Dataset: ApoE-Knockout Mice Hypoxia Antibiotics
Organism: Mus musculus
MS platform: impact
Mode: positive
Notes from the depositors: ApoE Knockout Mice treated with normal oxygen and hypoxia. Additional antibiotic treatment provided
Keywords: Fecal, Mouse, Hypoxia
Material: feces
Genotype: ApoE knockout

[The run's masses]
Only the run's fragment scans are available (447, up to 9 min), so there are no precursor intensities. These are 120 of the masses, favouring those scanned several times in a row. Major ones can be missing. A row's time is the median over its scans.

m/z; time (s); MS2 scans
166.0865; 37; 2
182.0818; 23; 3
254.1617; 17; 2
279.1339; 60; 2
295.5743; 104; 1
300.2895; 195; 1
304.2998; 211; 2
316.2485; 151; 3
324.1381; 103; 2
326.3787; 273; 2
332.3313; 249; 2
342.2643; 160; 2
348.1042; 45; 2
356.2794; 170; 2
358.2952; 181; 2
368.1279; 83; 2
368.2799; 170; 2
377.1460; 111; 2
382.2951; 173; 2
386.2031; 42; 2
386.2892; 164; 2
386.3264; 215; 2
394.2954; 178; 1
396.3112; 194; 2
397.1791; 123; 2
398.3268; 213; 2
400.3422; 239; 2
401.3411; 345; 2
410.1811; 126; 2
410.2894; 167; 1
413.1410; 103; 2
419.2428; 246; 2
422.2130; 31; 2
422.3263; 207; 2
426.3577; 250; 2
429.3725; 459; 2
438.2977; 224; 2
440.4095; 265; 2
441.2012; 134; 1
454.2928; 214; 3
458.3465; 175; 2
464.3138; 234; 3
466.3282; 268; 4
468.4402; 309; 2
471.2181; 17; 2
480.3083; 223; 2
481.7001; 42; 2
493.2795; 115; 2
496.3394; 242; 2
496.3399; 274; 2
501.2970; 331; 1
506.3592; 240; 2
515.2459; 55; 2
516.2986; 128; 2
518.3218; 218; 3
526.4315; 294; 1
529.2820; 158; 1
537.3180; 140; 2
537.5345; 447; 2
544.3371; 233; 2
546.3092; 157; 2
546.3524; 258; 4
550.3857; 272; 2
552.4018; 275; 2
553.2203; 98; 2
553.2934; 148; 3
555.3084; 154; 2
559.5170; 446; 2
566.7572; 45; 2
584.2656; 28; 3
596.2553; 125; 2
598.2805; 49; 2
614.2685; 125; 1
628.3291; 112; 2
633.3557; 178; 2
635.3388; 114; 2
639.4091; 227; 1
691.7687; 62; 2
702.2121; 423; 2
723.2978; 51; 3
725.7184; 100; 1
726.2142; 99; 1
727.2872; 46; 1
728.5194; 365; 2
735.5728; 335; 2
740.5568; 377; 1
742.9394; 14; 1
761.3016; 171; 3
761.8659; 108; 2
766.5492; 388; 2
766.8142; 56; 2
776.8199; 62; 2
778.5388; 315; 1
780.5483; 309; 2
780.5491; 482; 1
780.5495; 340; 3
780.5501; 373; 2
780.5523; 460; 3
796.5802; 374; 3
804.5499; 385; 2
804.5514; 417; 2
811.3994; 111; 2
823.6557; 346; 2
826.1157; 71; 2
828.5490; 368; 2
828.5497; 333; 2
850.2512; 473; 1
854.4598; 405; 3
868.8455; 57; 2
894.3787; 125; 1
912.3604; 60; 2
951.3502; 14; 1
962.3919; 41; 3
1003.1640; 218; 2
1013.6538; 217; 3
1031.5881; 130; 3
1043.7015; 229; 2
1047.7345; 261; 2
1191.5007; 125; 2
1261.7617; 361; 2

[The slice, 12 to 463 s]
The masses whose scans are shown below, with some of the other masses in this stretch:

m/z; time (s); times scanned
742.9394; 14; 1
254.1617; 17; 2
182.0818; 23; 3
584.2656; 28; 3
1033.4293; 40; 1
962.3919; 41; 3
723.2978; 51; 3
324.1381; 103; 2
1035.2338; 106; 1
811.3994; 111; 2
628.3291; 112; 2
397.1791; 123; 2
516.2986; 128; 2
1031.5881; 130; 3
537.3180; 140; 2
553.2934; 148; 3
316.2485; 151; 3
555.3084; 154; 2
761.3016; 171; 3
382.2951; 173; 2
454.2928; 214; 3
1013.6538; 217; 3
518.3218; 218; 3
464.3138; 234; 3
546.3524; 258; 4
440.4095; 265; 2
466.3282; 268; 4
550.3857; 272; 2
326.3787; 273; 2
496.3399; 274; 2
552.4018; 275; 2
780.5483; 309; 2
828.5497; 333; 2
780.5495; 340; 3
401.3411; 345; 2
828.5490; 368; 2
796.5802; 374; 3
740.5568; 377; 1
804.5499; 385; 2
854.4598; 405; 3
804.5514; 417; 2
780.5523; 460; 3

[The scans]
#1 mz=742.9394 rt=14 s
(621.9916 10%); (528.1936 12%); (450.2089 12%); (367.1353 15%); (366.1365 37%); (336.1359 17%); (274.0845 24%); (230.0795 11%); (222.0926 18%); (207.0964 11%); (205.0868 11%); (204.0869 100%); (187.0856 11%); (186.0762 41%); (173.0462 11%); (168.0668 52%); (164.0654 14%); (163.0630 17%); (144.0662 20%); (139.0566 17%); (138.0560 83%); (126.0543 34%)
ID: Small ions: 144.0662 C6H10NO3+, 138.0560 C7H8NO2+. No confident formula. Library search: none.

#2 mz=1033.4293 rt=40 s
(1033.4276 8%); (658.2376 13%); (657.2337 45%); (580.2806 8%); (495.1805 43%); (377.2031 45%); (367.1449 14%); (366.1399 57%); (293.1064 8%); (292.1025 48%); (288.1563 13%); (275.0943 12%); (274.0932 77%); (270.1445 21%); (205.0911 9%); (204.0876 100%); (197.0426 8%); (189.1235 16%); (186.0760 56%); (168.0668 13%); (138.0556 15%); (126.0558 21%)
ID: Small ions: 138.0556 C7H8NO2+, 126.0558 C6H8NO2+. No confident formula. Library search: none.

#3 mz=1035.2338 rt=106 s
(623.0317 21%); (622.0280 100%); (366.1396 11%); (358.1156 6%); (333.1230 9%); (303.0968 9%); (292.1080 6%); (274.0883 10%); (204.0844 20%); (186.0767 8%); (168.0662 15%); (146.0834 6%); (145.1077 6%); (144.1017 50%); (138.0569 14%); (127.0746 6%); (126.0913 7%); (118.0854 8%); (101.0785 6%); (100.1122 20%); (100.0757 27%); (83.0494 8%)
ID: Small ions: 168.0662 C8H10NO3+, 118.0854 C5H12NO2+, 100.1122 C6H14N+. No confident formula. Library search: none.

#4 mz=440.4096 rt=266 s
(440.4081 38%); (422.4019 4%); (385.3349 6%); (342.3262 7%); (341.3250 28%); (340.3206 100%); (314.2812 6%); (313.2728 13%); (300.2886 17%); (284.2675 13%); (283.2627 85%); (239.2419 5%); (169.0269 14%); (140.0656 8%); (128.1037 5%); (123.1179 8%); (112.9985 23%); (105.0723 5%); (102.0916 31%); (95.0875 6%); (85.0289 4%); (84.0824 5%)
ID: C27H54NO3+; most likely C27H53NO3 as [M+H]+. No structure assigned. Class: Fatty Acyls.
Fragment ions: 440.4081 = precursor | 422.4019 = C27H52NO2+ (loss of H2O) | 340.3206 = C21H42NO2+ | 313.2728 = C19H37O3+ | 300.2886 = C18H38NO2+ | 283.2627 = C18H35O2+ | 123.1179 = C9H15+ | 102.0916 = C5H12NO+ | 85.0289 = C4H5O2+
Structure candidates for C27H53NO3 [M+H]+, most likely first: CCCCCCCCCCCCCCCC(=O)OCCN1C(C)(C)CC(O)CC1(C)C (in silico) 0.21 | none of these 0.79

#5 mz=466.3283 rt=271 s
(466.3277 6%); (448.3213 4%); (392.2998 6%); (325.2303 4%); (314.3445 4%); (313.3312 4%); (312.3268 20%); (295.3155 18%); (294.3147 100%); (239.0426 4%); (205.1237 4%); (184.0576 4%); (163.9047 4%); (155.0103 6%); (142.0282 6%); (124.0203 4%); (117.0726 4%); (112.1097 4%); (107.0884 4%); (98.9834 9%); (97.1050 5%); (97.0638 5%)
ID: C23H49NO6P+; most likely C23H48NO6P as [M+H]+. No structure assigned. Class: Glycerophospholipids.
Fragment ions: 466.3277 = precursor | 448.3213 = C23H47NO5P+ (loss of H2O) | 312.3268 = C20H42NO+ | 294.3147 = C20H40N+ | 155.0103 = C3H8O5P+ | 98.9834 = H4O4P+
Structure candidates for C23H48NO6P [M+H]+, most likely first: CCCCCCCCC=CCCCCCCCCNCCOP(=O)(O)OCC(O)CO (in silico) 0.09 | none of these 0.91

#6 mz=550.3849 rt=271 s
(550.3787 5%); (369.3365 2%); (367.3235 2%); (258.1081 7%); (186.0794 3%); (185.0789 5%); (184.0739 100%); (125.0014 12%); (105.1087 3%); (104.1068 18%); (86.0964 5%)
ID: LPC 20:1, C28H56NO7P, [M+H]+; lysophosphatidylcholine by its class-specific fragments.
Fragment ions: 184.0739 = C5H15NO4P+ | 104.1068 = C5H14NO+ | 86.0964 = C5H12N+

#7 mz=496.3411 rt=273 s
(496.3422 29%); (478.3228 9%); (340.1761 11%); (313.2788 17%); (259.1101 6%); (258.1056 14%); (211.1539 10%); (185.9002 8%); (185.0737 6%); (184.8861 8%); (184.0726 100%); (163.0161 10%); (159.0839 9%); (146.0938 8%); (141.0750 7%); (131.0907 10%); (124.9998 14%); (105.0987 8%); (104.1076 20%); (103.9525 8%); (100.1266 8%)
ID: Fragments are those of a lysophosphatidylcholine. Mass fits LPC 16:0, C24H50NO7P, as [M+H]+.
Fragment ions: 496.3422 = precursor | 313.2788 = C22H35N+• | 184.0726 = C5H15NO4P+ | 163.0161 = C5H8O4P+ | 124.9998 = C2H6O4P+ | 104.1076 = C5H14NO+

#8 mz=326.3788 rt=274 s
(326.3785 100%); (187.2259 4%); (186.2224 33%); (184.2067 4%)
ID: Didecyl-dimethylammonium, CCCCCCCCCC[N+](C)(C)CCCCCCCCCC or a close isomer (C22H48N, [M]+). Class: Organonitrogen compounds.
Fragment ions: 326.3785 = precursor | 186.2224 = C12H28N+ | 184.2067 = C12H26N+
Structure candidates for C22H48N [M]+, most likely first: Didecyl-dimethylammonium, CCCCCCCCCC[N+](C)(C)CCCCCCCCCC 0.48 | none of these 0.52

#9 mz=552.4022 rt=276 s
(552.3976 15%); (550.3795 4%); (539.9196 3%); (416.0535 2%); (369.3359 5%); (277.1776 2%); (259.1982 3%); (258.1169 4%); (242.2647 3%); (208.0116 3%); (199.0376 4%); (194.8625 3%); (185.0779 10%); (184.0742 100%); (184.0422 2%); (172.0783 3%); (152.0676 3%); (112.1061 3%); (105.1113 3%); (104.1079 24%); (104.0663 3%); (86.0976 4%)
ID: Level 3: LPC 20:0 | C28H58NO7P | [M+H]+.
Fragment ions: 552.3976 = precursor | 369.3359 = C23H45O3+ | 184.0742 = C5H15NO4P+ | 104.1079 = C5H14NO+ | 86.0976 = C5H12N+

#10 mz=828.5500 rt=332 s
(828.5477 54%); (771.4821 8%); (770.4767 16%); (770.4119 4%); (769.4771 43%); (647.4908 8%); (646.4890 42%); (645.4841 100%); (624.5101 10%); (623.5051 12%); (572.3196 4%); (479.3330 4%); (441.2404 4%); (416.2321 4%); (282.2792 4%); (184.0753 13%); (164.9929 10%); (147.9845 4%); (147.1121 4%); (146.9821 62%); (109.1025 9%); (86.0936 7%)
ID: The ion is C46H80NNaO8P+. Class: Glycerophospholipids.
Fragment ions: 828.5477 = precursor | 770.4767 = C42H70NNaO8P+ (loss of C4H10) | 769.4771 = C43H71NaO8P+ (loss of C3H9N) | 282.2792 = C18H36NO+ | 184.0753 = C12H10NO+ | 164.9929 = C2H7NaO5P+ | 146.9821 = C2H5NaO4P+

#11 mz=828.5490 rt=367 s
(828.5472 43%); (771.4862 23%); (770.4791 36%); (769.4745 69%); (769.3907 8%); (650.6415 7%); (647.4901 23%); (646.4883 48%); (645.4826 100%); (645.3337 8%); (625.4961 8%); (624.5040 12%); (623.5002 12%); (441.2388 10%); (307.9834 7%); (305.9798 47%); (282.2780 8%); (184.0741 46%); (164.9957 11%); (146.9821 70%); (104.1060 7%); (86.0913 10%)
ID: The ion is C46H80NNaO8P+. Class: Glycerophospholipids.
Fragment ions: 828.5472 = precursor | 771.4862 = C42H71NNaO8P+• | 770.4791 = C42H70NNaO8P+ (loss of C4H10) | 769.4745 = C43H71NaO8P+ (loss of C3H9N) | 282.2780 = C18H36NO+ | 146.9821 = C2H5NaO4P+

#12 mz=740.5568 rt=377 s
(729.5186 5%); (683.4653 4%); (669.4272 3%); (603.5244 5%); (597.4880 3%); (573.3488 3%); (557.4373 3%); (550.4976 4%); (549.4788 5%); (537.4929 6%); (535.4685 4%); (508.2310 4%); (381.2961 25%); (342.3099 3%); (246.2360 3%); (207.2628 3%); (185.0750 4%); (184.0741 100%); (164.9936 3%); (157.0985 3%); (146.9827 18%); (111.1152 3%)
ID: Probably PC O-34:4, C42H78NO7P, as [M+H]+.
Fragment ions: 550.4976 = C31H69NO4P+ | 184.0741 = C5H15NO4P+

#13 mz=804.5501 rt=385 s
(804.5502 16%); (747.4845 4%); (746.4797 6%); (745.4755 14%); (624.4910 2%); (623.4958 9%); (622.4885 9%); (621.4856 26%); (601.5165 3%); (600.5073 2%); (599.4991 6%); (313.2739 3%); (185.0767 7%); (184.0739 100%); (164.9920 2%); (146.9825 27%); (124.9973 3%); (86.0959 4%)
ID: Lipid PC 38:7 (C46H78NO8P, [M+H]+); chains and positions are not fixed.
Fragment ions: 804.5502 = precursor | 184.0739 = C5H15NO4P+

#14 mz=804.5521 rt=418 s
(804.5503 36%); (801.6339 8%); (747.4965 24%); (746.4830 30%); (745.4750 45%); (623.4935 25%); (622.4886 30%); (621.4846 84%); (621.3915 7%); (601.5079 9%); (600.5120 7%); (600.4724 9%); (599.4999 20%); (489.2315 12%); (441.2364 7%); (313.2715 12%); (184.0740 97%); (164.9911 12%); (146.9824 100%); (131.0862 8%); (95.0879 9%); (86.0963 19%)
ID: The ion is C44H80NNaO8P+. Class: Glycerophospholipids.
Fragment ions: 804.5503 = precursor | 747.4965 = C41H73NaO8P+ (loss of C3H7N) | 746.4830 = C41H72NaO8P+• | 745.4750 = C41H71NaO8P+ (loss of C3H9N) | 146.9824 = C2H5NaO4P+ | 131.0862 = C10H11+ | 86.0963 = C5H12N+

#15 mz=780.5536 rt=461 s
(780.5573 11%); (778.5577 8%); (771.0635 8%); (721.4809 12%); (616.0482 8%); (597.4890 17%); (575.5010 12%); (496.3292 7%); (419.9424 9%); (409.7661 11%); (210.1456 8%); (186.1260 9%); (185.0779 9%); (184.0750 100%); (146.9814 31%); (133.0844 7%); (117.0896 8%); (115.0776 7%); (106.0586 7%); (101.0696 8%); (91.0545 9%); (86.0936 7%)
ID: C44H79NO8P+; most likely C44H78NO8P as [M+H]+. No structure assigned. Class: Glycerophospholipids.
Fragment ions: 780.5573 = precursor | 721.4809 = C41H70O8P+ (loss of C3H9N) | 575.5010 = C37H67O4+ | 184.0750 = C12H10NO+ | 91.0545 = C7H7+

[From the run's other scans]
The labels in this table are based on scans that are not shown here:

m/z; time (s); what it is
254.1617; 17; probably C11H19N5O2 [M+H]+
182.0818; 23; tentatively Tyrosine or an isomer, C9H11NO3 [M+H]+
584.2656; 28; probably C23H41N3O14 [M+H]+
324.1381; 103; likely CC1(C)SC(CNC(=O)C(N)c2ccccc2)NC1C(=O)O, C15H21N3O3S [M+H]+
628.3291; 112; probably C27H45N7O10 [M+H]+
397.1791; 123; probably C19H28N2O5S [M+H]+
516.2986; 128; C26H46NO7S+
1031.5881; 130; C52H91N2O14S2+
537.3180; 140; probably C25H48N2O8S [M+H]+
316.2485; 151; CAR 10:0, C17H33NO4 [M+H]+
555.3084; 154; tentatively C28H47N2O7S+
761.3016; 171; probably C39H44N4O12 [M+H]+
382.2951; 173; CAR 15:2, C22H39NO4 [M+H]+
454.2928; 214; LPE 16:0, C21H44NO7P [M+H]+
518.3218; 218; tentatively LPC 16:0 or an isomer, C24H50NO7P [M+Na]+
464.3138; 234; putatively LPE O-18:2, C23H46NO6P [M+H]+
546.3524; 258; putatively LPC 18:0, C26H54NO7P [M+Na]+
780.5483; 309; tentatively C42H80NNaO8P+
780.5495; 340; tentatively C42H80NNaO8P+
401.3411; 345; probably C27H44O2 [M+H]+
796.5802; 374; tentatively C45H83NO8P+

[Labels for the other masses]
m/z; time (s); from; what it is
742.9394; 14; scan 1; no label
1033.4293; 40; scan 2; no label
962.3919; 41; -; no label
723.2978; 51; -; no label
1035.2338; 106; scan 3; no label
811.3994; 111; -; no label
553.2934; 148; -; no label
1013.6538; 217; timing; probably [2M+Na]+ of the molecule that gives 518.3218 (tentatively LPC 16:0 or an isomer)
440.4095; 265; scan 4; probably C27H53NO3 [M+H]+
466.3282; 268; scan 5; probably C23H48NO6P [M+H]+
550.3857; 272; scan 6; LPC 20:1, C28H56NO7P [M+H]+
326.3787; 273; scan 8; Didecyl-dimethylammonium or an isomer, C22H48N [M]+, usually a lab contaminant
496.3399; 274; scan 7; LPC 16:0, C24H50NO7P [M+H]+
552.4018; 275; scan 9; LPC 20:0, C28H58NO7P [M+H]+
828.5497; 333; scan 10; C46H80NNaO8P+
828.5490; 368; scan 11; C46H80NNaO8P+
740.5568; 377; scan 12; likely PC O-34:4, C42H78NO7P [M+H]+
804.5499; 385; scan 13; PC 38:7, C46H78NO8P [M+H]+
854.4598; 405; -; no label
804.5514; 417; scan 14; C44H80NNaO8P+
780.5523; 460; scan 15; probably C44H78NO8P [M+H]+

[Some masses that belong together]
- At 218 s, 2 masses probably come from one molecule, tentatively LPC 16:0 or an isomer (C24H50NO7P): 518.3218 [M+Na]+ and 1013.6538 [2M+Na]+.